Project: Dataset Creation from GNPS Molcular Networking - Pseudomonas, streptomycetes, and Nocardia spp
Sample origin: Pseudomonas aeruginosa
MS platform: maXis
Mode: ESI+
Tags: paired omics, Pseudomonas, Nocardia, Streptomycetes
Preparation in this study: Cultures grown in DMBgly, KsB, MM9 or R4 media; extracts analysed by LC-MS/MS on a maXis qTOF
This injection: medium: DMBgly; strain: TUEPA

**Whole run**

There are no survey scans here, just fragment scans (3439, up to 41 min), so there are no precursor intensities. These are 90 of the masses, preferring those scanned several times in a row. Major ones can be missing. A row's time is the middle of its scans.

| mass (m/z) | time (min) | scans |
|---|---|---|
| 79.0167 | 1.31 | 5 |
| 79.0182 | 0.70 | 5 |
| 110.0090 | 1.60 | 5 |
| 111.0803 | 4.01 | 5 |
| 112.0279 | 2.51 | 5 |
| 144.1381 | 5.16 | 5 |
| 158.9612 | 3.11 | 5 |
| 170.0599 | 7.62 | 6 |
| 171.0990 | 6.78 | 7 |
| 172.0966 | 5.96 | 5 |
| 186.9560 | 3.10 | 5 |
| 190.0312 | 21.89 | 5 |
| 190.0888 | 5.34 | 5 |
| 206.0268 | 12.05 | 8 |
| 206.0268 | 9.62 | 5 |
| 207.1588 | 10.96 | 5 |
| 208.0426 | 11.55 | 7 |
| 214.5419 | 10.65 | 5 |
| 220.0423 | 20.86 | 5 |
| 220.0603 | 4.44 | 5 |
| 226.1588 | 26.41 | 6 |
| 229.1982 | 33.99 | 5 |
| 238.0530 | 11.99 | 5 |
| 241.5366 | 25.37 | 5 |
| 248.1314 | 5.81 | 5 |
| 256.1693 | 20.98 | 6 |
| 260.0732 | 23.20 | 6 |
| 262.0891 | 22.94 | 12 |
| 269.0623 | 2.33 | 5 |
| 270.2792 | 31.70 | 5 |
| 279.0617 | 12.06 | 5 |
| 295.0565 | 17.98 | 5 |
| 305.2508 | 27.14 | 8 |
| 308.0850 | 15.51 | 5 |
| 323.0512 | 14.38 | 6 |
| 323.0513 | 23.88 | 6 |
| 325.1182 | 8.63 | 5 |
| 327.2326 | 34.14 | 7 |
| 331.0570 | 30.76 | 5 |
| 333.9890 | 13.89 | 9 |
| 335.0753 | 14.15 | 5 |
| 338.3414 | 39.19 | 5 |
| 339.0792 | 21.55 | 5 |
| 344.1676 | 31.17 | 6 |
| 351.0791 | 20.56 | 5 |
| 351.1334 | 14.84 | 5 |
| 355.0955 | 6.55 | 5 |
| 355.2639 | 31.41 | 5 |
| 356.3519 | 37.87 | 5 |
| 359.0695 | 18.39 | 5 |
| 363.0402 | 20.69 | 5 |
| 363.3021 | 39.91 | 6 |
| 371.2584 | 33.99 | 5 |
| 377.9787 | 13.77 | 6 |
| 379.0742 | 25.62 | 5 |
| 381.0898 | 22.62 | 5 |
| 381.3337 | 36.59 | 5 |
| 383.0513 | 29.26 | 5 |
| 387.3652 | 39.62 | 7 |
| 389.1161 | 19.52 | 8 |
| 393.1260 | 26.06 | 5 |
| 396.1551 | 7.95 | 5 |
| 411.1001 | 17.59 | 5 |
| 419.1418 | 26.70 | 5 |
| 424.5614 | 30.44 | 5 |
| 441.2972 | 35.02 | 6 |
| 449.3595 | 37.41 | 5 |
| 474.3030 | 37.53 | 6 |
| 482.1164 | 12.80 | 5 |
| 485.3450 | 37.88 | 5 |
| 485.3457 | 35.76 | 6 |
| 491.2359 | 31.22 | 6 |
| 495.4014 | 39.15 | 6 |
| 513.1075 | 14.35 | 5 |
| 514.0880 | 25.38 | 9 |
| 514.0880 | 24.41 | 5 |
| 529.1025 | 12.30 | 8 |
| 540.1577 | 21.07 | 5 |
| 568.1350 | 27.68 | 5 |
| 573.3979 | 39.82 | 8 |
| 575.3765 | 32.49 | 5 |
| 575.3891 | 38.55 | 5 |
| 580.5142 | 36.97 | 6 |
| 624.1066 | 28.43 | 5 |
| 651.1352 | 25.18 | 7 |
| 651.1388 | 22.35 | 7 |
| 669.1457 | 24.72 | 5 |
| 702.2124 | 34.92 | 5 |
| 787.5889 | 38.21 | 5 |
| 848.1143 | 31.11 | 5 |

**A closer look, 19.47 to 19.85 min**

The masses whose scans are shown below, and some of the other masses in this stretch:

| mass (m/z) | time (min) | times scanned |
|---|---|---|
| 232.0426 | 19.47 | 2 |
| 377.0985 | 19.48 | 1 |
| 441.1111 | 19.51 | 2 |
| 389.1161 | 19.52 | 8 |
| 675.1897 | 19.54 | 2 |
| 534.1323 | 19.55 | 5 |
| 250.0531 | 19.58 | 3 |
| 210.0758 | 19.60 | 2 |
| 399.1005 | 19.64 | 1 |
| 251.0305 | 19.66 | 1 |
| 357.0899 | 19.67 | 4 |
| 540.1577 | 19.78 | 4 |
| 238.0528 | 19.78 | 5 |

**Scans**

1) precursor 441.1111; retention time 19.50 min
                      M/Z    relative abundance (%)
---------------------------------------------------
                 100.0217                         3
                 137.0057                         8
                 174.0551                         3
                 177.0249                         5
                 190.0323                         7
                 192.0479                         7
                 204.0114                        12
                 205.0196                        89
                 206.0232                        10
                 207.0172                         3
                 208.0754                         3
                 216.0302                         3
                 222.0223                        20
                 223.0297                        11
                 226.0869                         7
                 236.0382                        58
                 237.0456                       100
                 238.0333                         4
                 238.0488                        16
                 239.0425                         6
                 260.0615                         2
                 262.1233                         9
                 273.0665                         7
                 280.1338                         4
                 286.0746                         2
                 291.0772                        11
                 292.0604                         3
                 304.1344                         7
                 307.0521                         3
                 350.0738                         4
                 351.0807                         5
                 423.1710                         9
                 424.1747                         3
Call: Tentative formulas, best first: C22H21N2O6S+, score 0.65. The first would be C22H20N2O6S as [M+H]+. If C22H21N2O6S+: peaks explained: 351.0807 C19H15N2O3S+, 304.1344 C20H18NO2+, 291.0772 C17H11N2O3+, 273.0665 C17H9N2O2+, 262.1233 C18H16NO+, 236.0382 C11H10NO3S+, 226.0869 C14H12NO2+, 222.0223 C10H8NO3S+, 204.0114 C10H6NO2S+, 192.0479 C10H10NOS+, 137.0057 C7H5OS+.

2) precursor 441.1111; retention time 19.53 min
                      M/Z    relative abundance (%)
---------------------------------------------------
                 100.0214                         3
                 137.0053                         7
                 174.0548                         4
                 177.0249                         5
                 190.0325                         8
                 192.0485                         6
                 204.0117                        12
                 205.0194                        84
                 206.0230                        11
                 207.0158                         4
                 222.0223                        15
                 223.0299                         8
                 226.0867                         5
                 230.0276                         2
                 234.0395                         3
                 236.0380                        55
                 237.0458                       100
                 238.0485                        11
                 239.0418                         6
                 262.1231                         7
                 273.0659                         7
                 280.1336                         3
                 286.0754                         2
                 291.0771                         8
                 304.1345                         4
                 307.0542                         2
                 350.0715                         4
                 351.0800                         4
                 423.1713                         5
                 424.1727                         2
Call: Tentative formulas, best first: C22H21N2O6S+, score 0.66. The first would be C22H20N2O6S as [M+H]+. If C22H21N2O6S+: peaks explained: 351.0800 C19H15N2O3S+, 304.1345 C20H18NO2+, 291.0771 C17H11N2O3+, 273.0659 C17H9N2O2+, 262.1231 C18H16NO+, 236.0380 C11H10NO3S+, 226.0867 C14H12NO2+, 222.0223 C10H8NO3S+, 204.0117 C10H6NO2S+, 192.0485 C10H10NOS+, 137.0053 C7H5OS+.

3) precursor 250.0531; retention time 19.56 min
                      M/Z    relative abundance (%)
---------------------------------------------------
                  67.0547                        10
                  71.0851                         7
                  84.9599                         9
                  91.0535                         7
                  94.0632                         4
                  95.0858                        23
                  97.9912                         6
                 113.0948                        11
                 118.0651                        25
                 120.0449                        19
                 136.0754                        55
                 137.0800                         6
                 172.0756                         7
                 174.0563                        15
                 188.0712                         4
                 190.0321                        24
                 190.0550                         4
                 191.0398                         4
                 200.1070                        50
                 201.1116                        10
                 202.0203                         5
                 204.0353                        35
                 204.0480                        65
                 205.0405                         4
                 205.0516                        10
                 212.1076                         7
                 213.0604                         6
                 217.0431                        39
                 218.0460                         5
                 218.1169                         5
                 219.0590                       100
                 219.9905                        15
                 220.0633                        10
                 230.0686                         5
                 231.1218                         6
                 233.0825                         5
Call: Precursor loses CH2O2 to 204.0480. Small ions: 118.0651 C8H8N+, 67.0547 C5H7+.

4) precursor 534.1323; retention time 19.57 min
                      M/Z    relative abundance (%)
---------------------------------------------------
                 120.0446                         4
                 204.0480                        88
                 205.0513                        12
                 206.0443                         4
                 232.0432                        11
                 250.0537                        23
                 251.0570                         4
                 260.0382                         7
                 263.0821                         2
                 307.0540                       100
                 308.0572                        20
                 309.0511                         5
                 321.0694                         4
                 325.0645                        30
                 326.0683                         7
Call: Tentative formulas, best first: C27H24N3O7S+, score 0.16.

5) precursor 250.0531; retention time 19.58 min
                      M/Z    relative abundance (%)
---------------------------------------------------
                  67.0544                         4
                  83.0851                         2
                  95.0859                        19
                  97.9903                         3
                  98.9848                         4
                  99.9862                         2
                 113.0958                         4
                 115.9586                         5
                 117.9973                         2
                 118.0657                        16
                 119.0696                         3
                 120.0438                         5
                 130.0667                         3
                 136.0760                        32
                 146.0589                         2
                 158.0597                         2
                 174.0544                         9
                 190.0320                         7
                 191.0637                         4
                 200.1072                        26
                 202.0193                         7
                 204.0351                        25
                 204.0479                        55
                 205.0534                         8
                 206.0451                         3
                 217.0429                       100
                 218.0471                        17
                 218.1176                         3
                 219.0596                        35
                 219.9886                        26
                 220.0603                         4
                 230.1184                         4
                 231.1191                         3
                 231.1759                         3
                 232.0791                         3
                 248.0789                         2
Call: Precursor loses CH2O2 to 204.0479. Small ions: 136.0760 C8H10NO+, 118.0657 C8H8N+. Possible markers: 136.0760 (tyrosine immonium).

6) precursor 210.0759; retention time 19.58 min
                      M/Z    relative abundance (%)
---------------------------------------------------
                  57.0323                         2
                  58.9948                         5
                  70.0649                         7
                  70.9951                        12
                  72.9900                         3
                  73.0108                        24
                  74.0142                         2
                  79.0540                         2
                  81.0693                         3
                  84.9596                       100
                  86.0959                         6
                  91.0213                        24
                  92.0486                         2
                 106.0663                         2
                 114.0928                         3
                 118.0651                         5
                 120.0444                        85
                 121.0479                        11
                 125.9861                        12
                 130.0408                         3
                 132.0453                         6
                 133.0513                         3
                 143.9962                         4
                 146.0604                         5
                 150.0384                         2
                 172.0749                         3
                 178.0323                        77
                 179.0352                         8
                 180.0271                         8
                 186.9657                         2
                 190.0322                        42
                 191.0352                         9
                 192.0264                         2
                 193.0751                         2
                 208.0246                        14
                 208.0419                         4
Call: Tentative composition C10H12NO4+. Some main peaks are unassigned, so the spectrum may be mixed.

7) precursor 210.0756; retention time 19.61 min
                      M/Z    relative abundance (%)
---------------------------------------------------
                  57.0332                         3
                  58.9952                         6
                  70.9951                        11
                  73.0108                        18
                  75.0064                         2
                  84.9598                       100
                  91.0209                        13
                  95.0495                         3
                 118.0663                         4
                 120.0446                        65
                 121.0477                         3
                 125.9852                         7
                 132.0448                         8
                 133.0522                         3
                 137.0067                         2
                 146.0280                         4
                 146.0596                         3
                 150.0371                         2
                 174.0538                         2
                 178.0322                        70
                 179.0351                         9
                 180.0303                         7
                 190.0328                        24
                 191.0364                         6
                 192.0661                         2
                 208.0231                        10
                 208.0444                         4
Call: Tentative composition C10H12NO4+. Some main peaks are unassigned, so the spectrum may be mixed.

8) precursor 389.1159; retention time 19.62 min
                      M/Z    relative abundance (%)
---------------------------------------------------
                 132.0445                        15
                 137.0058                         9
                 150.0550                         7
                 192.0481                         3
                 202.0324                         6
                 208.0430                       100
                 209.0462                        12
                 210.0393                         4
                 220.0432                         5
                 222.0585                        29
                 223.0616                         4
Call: Ion C19H21N2O5S+, likely [M+H]+ of C19H20N2O5S; structure open. Likely class: Benzene and substituted derivatives.
Annotated peaks: 132.0445: C8H6NO+; 137.0058: C7H5OS+; 150.0550: C8H8NO2+; 202.0324: C11H8NOS+; 208.0430: C10H10NO2S+; 210.0393: C9H8NO5+; 220.0432: C11H10NO2S+; 222.0585: C11H12NO2S+

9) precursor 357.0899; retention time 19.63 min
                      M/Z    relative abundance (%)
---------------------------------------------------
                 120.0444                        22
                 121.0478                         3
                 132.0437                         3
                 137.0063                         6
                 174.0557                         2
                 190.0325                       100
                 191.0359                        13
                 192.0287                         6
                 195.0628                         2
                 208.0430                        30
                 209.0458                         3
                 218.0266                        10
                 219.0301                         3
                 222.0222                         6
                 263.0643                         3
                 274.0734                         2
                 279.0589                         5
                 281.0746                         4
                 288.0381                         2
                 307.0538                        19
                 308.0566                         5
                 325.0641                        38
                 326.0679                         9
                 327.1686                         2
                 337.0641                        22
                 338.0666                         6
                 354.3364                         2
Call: Ion C18H17N2O4S+, likely [M+H]+ of C18H16N2O4S; structure open.
Annotated peaks: 120.0444: C7H6NO+; 137.0063: C7H5OS+; 192.0287: C9H6NO4+; 208.0430: C10H10NO2S+; 218.0266: C11H8NO2S+; 222.0222: C10H8NO3S+; 279.0589: C16H11N2OS+ loss of C2H6O3; 307.0538: C17H11N2O2S+; 325.0641: C17H13N2O3S+ loss of CH4O

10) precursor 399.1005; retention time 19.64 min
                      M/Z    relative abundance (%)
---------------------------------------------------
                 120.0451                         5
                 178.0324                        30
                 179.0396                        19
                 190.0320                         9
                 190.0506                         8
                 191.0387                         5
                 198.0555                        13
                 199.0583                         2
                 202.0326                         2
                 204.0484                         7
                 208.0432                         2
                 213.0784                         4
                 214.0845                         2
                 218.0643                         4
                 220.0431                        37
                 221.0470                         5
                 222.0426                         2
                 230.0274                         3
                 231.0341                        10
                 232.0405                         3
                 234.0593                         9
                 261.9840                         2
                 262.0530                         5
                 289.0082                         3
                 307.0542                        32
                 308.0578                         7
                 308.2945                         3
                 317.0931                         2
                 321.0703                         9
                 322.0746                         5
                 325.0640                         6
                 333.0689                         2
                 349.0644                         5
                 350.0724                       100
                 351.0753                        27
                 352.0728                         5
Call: Tentative composition C20H19N2O5S+.
Annotated peaks: 120.0451: C7H6NO+; 178.0324: C9H8NOS+; 179.0396: C9H9NOS+•; 190.0506: C10H8NO3+; 198.0555: C12H8NO2+; 204.0484: C11H10NOS+; 218.0643: C12H12NOS+; 220.0431: C11H10NO2S+; 234.0593: C12H12NO2S+; 262.0530: C13H12NO3S+; 307.0542: C17H11N2O2S+ loss of C3H8O3; 321.0703: C18H13N2O2S+ loss of C2H6O3; 322.0746: C15H16NO5S+ loss of C5H3N; 325.0640: C17H13N2O3S+ loss of C3H6O2; 349.0644: C19H13N2O3S+; 350.0724: C19H14N2O3S+•

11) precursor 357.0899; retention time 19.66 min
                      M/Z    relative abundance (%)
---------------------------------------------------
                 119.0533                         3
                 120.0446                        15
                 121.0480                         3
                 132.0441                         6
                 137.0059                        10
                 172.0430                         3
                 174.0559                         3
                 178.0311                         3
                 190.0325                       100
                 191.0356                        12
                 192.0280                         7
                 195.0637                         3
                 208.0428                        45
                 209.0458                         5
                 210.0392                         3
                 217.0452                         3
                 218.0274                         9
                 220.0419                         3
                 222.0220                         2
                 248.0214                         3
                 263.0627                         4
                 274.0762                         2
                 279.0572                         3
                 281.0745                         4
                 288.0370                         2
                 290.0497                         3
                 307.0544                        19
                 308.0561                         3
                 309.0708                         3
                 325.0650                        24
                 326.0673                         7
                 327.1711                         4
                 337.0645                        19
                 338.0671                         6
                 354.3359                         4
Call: Ion C18H17N2O4S+, likely [M+H]+ of C18H16N2O4S; structure open.
Annotated peaks: 120.0446: C7H6NO+; 132.0441: C8H6NO+; 137.0059: C7H5OS+; 208.0428: C10H10NO2S+; 218.0274: C11H8NO2S+; 307.0544: C17H11N2O2S+; 325.0650: C17H13N2O3S+ loss of CH4O

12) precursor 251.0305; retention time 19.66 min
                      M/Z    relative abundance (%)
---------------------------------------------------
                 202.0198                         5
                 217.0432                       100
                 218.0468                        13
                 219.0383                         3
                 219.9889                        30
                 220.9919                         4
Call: Tentative composition C11H11N2OS2+.
Annotated peaks: 217.0432: C11H9N2OS+ loss of H2S; 219.9889: C10H6NOS2+ loss of CH5N

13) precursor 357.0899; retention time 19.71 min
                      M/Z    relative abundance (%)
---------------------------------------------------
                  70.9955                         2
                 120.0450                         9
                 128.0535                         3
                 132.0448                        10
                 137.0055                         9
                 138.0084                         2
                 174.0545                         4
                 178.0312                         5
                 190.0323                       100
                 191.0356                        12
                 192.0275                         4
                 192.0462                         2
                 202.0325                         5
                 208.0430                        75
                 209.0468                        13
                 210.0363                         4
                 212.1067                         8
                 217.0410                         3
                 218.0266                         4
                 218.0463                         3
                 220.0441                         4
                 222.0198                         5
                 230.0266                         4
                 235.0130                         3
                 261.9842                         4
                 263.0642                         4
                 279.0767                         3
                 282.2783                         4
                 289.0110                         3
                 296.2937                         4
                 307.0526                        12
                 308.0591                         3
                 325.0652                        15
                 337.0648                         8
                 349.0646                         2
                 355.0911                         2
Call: Ion C18H17N2O4S+, likely [M+H]+ of C18H16N2O4S; structure open.
Annotated peaks: 120.0450: C7H6NO+; 132.0448: C8H6NO+; 137.0055: C7H5OS+; 202.0325: C11H8NOS+; 208.0430: C10H10NO2S+; 212.1067: C14H14NO+; 218.0266: C11H8NO2S+; 230.0266: C12H8NO2S+; 325.0652: C17H13N2O3S+ loss of CH4O

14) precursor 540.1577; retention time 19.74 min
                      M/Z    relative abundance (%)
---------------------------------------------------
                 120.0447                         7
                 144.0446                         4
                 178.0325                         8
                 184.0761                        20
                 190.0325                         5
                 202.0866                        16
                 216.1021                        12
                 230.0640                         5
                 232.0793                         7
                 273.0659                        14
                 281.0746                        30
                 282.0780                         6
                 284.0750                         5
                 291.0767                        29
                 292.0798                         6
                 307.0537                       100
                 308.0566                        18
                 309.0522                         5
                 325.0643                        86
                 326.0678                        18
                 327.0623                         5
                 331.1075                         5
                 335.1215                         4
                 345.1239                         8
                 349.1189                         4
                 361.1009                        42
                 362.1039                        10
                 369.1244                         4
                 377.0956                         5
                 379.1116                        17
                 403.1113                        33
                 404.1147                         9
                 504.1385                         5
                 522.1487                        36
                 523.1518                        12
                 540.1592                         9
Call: Ion C30H26N3O5S+, likely [M+H]+ of C30H25N3O5S; structure open.
Annotated peaks: 120.0447: C7H6NO+; 178.0325: C9H8NOS+; 202.0866: C12H12NO2+; 216.1021: C13H14NO2+; 230.0640: C13H12NOS+; 232.0793: C13H14NOS+; 273.0659: C17H9N2O2+; 281.0746: C16H13N2OS+; 284.0750: C16H14NO2S+; 291.0767: C17H11N2O3+; 307.0537: C17H11N2O2S+; 331.1075: C20H15N2O3+; 335.1215: C20H19N2OS+; 345.1239: C21H17N2O3+; 349.1189: C20H17N2O4+; 369.1244: C23H17N2O3+; 403.1113: C23H19N2O3S+; 504.1385: C30H22N3O3S+ loss of 2 H2O; 522.1487: C30H24N3O4S+ loss of H2O; 540.1592: C30H26N3O5S+ (precursor)

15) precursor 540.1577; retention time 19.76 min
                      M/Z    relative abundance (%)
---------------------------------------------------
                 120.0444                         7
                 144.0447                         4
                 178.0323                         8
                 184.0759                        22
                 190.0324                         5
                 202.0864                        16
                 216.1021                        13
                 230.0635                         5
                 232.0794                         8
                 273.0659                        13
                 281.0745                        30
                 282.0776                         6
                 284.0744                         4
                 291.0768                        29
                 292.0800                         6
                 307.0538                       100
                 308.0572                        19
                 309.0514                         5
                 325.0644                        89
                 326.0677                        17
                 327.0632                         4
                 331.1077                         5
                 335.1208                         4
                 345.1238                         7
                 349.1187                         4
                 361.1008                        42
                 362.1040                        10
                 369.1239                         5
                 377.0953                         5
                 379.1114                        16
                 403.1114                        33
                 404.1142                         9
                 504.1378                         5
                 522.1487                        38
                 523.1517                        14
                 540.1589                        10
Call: Ion C30H26N3O5S+, likely [M+H]+ of C30H25N3O5S; structure open.
Annotated peaks: 120.0444: C7H6NO+; 144.0447: C9H6NO+; 178.0323: C9H8NOS+; 202.0864: C12H12NO2+; 216.1021: C13H14NO2+; 230.0635: C13H12NOS+; 232.0794: C13H14NOS+; 273.0659: C17H9N2O2+; 281.0745: C16H13N2OS+; 284.0744: C16H14NO2S+; 291.0768: C17H11N2O3+; 307.0538: C17H11N2O2S+; 309.0514: C16H9N2O5+; 331.1077: C20H15N2O3+; 335.1208: C20H19N2OS+; 345.1238: C21H17N2O3+; 349.1187: C20H17N2O4+; 369.1239: C23H17N2O3+; 403.1114: C23H19N2O3S+; 504.1378: C30H22N3O3S+ loss of 2 H2O; 522.1487: C30H24N3O4S+ loss of H2O; 540.1589: C30H26N3O5S+ (precursor)

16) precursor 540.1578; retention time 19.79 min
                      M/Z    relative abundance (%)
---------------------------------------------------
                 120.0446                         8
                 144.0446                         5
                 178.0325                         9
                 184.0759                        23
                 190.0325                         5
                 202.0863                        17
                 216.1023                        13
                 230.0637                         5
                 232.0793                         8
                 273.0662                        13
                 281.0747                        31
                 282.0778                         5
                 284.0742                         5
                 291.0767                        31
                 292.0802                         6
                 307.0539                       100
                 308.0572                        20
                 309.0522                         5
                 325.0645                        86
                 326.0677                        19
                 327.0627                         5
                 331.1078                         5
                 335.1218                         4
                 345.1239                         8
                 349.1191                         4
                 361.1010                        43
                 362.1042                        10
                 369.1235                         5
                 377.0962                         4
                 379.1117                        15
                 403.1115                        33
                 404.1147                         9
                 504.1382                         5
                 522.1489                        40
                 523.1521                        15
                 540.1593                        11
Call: Ion C30H26N3O5S+, likely [M+H]+ of C30H25N3O5S; structure open.
Annotated peaks: 120.0446: C7H6NO+; 144.0446: C9H6NO+; 178.0325: C9H8NOS+; 202.0863: C12H12NO2+; 216.1023: C13H14NO2+; 230.0637: C13H12NOS+; 232.0793: C13H14NOS+; 273.0662: C17H9N2O2+; 281.0747: C16H13N2OS+; 284.0742: C16H14NO2S+; 291.0767: C17H11N2O3+; 307.0539: C17H11N2O2S+; 331.1078: C20H15N2O3+; 335.1218: C20H19N2OS+; 345.1239: C21H17N2O3+; 349.1191: C20H17N2O4+; 369.1235: C23H17N2O3+; 403.1115: C23H19N2O3S+; 504.1382: C30H22N3O3S+ loss of 2 H2O; 522.1489: C30H24N3O4S+ loss of H2O; 540.1593: C30H26N3O5S+ (precursor)

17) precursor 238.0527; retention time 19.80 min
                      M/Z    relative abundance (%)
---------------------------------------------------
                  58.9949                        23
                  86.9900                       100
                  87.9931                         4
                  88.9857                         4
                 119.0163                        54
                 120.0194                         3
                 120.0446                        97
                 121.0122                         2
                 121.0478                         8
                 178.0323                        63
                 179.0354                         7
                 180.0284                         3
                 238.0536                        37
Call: Ion C11H12NO3S+, likely [M+H]+ of C11H11NO3S; structure open. Likely class: Carboxylic acids and derivatives.
Ranked candidates for C11H11NO3S [M+H]+: COC(=O)C1CSC(c2ccccc2O)=N1 (0.46); none of these (0.54)
Annotated peaks: 58.9949: C2H3S+; 86.9900: C3H3OS+; 119.0163: C4H7O2S+; 120.0446: C7H6NO+; 178.0323: C9H8NOS+ loss of C2H4O2; 238.0536: C11H12NO3S+ (precursor)

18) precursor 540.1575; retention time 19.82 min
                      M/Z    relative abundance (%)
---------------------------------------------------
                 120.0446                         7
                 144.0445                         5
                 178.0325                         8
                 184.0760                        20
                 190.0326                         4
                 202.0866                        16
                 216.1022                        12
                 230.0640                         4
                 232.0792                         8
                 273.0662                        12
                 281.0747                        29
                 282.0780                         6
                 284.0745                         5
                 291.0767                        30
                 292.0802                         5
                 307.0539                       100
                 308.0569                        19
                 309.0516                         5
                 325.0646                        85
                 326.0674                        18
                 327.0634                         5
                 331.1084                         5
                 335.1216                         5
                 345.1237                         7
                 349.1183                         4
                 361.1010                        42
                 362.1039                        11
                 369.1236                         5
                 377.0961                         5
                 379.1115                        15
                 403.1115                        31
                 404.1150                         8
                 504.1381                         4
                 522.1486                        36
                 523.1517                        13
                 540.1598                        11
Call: Ion C30H26N3O5S+, likely [M+H]+ of C30H25N3O5S; structure open.
Annotated peaks: 120.0446: C7H6NO+; 144.0445: C9H6NO+; 178.0325: C9H8NOS+; 202.0866: C12H12NO2+; 216.1022: C13H14NO2+; 230.0640: C13H12NOS+; 232.0792: C13H14NOS+; 273.0662: C17H9N2O2+; 281.0747: C16H13N2OS+; 284.0745: C16H14NO2S+; 291.0767: C17H11N2O3+; 307.0539: C17H11N2O2S+; 309.0516: C16H9N2O5+; 331.1084: C20H15N2O3+; 335.1216: C20H19N2OS+; 345.1237: C21H17N2O3+; 349.1183: C20H17N2O4+; 369.1236: C23H17N2O3+; 403.1115: C23H19N2O3S+; 504.1381: C30H22N3O3S+ loss of 2 H2O; 522.1486: C30H24N3O4S+ loss of H2O; 540.1598: C30H26N3O5S+ (precursor)

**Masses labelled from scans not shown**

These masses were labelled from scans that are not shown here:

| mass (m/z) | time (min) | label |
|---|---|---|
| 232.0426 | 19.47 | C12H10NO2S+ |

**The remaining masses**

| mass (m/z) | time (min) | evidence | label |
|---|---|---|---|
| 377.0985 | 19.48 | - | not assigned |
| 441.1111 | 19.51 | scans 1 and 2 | not assigned |
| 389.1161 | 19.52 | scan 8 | probably C19H20N2O5S [M+H]+ |
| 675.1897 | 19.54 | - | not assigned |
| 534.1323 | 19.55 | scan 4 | not assigned |
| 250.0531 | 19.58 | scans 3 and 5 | not assigned |
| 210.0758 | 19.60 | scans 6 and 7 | tentatively C10H12NO4+ (the spectrum may be mixed) |
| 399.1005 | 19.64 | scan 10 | tentatively C20H19N2O5S+ |
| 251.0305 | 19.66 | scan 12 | tentatively C11H11N2OS2+ |
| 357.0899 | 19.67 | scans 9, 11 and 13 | probably C18H16N2O4S [M+H]+ |
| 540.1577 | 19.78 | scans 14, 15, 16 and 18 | probably C30H25N3O5S [M+H]+ |
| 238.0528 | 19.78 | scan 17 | probably C11H11NO3S [M+H]+ |